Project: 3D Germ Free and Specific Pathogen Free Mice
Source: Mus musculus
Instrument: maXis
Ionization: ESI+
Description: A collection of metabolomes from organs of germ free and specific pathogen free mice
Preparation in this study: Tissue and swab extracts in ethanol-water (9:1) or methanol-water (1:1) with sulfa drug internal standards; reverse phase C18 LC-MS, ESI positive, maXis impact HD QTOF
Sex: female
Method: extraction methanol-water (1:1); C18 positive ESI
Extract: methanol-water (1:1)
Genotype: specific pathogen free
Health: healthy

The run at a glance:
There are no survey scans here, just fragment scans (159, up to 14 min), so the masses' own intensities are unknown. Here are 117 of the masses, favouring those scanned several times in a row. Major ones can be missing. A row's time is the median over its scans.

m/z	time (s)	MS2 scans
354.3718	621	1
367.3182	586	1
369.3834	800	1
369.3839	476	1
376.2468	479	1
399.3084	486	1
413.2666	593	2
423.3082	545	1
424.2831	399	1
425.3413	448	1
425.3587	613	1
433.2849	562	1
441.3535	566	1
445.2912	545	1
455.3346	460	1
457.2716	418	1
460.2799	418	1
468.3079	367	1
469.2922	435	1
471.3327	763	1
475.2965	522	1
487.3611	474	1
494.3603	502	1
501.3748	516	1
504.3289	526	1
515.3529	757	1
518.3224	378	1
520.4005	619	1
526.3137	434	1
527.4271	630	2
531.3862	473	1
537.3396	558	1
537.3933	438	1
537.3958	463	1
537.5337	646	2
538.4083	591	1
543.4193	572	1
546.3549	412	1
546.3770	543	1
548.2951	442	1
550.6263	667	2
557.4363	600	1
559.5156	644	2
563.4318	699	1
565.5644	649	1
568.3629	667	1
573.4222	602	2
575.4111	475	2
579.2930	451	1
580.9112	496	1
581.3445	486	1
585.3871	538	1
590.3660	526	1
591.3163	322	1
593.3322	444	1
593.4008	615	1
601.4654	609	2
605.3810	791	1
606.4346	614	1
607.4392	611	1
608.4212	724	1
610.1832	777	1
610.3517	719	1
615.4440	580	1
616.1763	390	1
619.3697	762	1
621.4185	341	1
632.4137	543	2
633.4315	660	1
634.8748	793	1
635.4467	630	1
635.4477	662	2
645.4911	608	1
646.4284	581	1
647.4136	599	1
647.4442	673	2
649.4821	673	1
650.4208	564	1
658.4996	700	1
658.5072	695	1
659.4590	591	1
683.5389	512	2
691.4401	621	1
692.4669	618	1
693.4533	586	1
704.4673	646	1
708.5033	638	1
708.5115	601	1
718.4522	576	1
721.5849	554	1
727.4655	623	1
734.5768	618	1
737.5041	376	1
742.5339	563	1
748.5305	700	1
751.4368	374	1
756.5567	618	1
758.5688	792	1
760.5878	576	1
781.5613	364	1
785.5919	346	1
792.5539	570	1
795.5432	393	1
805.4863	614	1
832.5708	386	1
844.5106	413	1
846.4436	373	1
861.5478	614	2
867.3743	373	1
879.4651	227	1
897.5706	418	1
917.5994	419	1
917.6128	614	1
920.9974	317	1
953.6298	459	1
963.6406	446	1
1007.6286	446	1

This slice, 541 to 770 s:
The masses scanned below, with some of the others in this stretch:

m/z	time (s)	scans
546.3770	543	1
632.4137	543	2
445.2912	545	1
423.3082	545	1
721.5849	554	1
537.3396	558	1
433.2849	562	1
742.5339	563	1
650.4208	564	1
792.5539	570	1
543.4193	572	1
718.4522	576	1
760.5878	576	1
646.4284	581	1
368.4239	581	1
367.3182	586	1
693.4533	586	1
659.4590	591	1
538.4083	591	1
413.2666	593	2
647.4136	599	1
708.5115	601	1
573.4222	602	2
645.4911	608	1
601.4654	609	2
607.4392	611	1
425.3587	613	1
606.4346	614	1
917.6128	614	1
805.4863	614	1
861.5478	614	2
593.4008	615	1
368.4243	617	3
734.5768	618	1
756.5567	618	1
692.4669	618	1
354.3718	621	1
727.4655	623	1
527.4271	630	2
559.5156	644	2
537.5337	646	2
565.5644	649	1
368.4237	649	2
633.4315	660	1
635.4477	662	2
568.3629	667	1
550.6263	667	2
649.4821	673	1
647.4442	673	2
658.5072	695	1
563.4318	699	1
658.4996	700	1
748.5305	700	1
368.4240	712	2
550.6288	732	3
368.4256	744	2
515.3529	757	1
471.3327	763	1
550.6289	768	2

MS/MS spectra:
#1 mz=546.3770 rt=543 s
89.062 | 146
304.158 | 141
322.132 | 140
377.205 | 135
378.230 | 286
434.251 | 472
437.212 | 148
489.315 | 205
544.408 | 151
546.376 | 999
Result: No formula scored well. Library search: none.

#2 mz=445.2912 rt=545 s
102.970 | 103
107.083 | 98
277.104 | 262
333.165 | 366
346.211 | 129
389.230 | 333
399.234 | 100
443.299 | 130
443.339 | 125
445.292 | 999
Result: Composition C25H42NaO5+; not identified further. This ion alone may not settle the call.

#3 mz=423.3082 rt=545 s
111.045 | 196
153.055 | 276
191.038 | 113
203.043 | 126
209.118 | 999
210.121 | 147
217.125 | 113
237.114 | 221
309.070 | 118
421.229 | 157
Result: Composition C25H43O5+; not identified further. This scan alone may not settle the call.
Peaks:
111.045: C6H7O2+
153.055: C8H9O3+
209.118: C12H17O3+
237.114: C13H17O4+ loss of C12H26O

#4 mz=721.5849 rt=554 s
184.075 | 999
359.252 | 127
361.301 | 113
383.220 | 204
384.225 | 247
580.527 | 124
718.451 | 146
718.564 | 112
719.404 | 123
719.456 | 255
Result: Tentative composition C39H82N2O7P+.
Peaks:
184.075: C12H10NO+
580.527: C36H70NO4+

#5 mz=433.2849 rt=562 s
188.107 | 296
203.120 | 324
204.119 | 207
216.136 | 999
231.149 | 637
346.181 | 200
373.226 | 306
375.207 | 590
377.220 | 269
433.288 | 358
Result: Ion C28H37N2O2+, likely [M+H]+ of C28H36N2O2; structure open.

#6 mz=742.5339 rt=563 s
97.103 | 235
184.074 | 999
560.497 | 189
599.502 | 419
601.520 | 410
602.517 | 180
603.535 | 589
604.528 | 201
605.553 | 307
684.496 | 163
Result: Tentative composition C39H78NNaO8P+. This ion alone may not settle the call.

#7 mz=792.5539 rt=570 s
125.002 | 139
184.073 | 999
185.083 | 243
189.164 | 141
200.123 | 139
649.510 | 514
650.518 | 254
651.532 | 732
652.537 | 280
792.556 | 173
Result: Composition C45H79NO8P+; not identified further.

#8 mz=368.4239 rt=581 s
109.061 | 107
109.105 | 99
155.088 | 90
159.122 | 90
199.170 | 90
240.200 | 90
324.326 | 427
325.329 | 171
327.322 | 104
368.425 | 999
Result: Tentative composition C25H54N+.

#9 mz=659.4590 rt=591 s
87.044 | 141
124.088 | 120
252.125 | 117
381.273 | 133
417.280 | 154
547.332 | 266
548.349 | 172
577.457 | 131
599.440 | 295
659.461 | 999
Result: Mass differences fit C2H4O2 to 599.440. Small ions: 87.044 C4H7O2+. No formula scored well. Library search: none.

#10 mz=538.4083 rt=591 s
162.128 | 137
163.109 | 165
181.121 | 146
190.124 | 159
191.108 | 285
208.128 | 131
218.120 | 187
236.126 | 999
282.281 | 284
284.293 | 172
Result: Tentative composition C31H56NO6+.
Ranked candidates for C31H55NO6 [M+H]+:
Malyngamide E, CCCCCCCC(C)CC(CC=CCCC(=O)NC(COC)C(O)C1=CC(C)C(O)C(C)(C)C1=O)OC (0.09)
CCCCCCCC(C)CC(CC=CCCC(=O)NCC(O)(COC)C1=CC(C)C(O)C(C)(C)C1=O)OC (0.05)
other (0.86)
Peaks:
162.128: C11H16N+
190.124: C12H16NO+
282.281: C18H36NO+

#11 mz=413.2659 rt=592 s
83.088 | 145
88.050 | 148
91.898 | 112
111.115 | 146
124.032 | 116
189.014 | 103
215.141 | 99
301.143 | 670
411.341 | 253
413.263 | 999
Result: Composition C24H38NaO4+; not identified further.

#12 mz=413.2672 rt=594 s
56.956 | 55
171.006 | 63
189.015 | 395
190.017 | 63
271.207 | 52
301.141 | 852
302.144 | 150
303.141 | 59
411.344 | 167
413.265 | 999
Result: [M+Na]+ of C24H38O4; a weak lead is Dioctyl Phthalate, CCCCCCCCOC(=O)c1ccccc1C(=O)OCCCCCCCC or something close to it. Likely class: Benzene and substituted derivatives.
Ranked candidates for C24H38O4 [M+Na]+:
Dioctyl Phthalate, CCCCCCCCOC(=O)c1ccccc1C(=O)OCCCCCCCC (0.34)
Diisooctyl phthalate, CC(C)CCCCCOC(=O)c1ccccc1C(=O)OCCCCCC(C)C (0.14)
2-O-(2-ethylhexyl) 1-O-octyl benzene-1,2-dicarboxylate, CCCCCCCCOC(=O)c1ccccc1C(=O)OCC(CC)CCCC (0.04)
CCCCCCC(C)OC(=O)c1ccccc1C(=O)OC(C)CCCCCC (0.03)
other (0.45)
Peaks:
189.015: C8H6NaO4+
271.207: C19H27O+ loss of C5H11NaO3
301.141: C16H22NaO4+ loss of C8H16
413.265: precursor

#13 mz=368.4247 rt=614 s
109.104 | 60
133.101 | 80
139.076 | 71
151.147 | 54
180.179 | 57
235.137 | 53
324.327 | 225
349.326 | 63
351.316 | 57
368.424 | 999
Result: Tentative composition C25H54N+. This scan alone may not settle the call.

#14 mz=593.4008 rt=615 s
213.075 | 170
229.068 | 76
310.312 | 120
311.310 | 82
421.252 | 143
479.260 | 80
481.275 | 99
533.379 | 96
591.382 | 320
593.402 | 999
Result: Tentative composition C32H58NaO8+. This scan alone may not settle the call.

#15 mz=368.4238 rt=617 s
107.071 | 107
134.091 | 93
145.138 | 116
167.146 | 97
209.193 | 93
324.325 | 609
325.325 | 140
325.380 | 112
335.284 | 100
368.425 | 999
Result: Tentative composition C25H54N+. This scan alone may not settle the call.

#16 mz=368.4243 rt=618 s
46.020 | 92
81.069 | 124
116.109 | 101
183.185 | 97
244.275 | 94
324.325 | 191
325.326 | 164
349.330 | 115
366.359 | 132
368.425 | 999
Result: Tentative composition C25H54N+.

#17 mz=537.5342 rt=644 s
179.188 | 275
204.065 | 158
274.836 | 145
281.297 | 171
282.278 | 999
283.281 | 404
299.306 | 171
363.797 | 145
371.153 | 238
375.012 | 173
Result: Tentative composition C34H69N2O2+. Much of the strong signal is not assigned to this ion.

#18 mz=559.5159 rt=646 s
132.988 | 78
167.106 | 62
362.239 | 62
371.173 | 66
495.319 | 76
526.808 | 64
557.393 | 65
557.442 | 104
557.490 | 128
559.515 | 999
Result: Tentative composition C34H68N2NaO2+. This ion alone may not settle the call.

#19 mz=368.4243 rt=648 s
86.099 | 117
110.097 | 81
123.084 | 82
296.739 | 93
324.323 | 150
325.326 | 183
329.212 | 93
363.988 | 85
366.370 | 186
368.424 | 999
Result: Tentative composition C25H54N+. This scan alone may not settle the call.

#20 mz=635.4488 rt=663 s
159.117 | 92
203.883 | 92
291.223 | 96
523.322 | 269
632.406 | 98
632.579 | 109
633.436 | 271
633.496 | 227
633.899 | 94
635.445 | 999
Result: Tentative composition C35H64NaO8+.

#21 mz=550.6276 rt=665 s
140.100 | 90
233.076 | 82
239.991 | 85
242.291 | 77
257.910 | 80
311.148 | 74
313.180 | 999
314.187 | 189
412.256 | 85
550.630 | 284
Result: Tentative composition C38H80N+. Much of the strong signal is not assigned to this ion.

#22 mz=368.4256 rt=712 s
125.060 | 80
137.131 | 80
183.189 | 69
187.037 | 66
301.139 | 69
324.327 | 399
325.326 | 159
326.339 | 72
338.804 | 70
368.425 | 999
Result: Tentative composition C25H54N+. This scan alone may not settle the call.

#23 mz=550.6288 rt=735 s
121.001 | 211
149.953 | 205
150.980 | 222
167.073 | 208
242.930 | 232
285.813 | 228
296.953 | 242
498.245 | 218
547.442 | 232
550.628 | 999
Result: Tentative composition C38H80N+. This scan alone may not settle the call. Much of the strong signal is not assigned to this ion.

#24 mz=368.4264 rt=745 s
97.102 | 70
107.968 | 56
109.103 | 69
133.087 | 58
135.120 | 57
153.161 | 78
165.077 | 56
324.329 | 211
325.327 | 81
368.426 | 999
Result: Tentative composition C25H54N+. This scan alone may not settle the call.

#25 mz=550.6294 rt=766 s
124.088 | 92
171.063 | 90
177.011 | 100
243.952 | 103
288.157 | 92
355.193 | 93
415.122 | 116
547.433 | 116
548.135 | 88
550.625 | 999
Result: Tentative composition C38H80N+. This scan alone may not settle the call.

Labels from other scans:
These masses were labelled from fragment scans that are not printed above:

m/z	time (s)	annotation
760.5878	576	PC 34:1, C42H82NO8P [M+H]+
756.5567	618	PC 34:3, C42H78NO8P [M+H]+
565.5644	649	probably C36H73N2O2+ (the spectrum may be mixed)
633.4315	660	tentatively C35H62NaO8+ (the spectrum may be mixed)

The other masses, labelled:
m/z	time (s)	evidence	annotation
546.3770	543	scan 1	unlabelled
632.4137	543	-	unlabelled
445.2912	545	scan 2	probably C25H42NaO5+
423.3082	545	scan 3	probably C25H43O5+
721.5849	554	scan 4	tentatively C39H82N2O7P+
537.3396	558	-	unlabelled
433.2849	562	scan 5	probably C28H36N2O2 [M+H]+
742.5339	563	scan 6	tentatively C39H78NNaO8P+
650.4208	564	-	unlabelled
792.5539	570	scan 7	probably C45H79NO8P+
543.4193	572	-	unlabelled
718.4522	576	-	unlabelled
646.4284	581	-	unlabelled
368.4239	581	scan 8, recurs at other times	tentatively C25H54N+ (perhaps background, or a peak's tail)
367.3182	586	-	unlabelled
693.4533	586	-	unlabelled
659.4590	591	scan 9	unlabelled
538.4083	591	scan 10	tentatively C31H56NO6+
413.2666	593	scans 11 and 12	tentatively Dioctyl Phthalate or an isomer, C24H38O4 [M+Na]+, usually a lab contaminant
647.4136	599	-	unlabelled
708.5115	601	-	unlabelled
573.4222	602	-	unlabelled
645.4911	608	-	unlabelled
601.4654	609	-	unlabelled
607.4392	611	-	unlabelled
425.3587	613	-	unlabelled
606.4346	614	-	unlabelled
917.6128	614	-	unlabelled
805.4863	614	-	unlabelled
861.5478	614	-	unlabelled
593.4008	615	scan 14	tentatively C32H58NaO8+
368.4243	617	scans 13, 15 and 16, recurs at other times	tentatively C25H54N+ (perhaps background, or a peak's tail)
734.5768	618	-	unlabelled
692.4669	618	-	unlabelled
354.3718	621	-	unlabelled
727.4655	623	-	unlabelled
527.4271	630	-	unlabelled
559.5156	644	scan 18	tentatively C34H68N2NaO2+
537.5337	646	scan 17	tentatively C34H69N2O2+ (the spectrum may be mixed)
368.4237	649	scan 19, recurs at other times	tentatively C25H54N+ (perhaps background, or a peak's tail)
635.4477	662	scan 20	tentatively C35H64NaO8+
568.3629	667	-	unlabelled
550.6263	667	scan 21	tentatively C38H80N+ (the spectrum may be mixed)
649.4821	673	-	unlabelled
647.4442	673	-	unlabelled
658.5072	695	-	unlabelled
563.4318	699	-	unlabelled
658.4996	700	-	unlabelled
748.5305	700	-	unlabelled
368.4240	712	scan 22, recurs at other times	tentatively C25H54N+ (perhaps background, or a peak's tail)
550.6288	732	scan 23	tentatively C38H80N+ (the spectrum may be mixed)
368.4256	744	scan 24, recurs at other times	tentatively C25H54N+ (perhaps background, or a peak's tail)
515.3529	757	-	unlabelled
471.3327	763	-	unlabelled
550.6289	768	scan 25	tentatively C38H80N+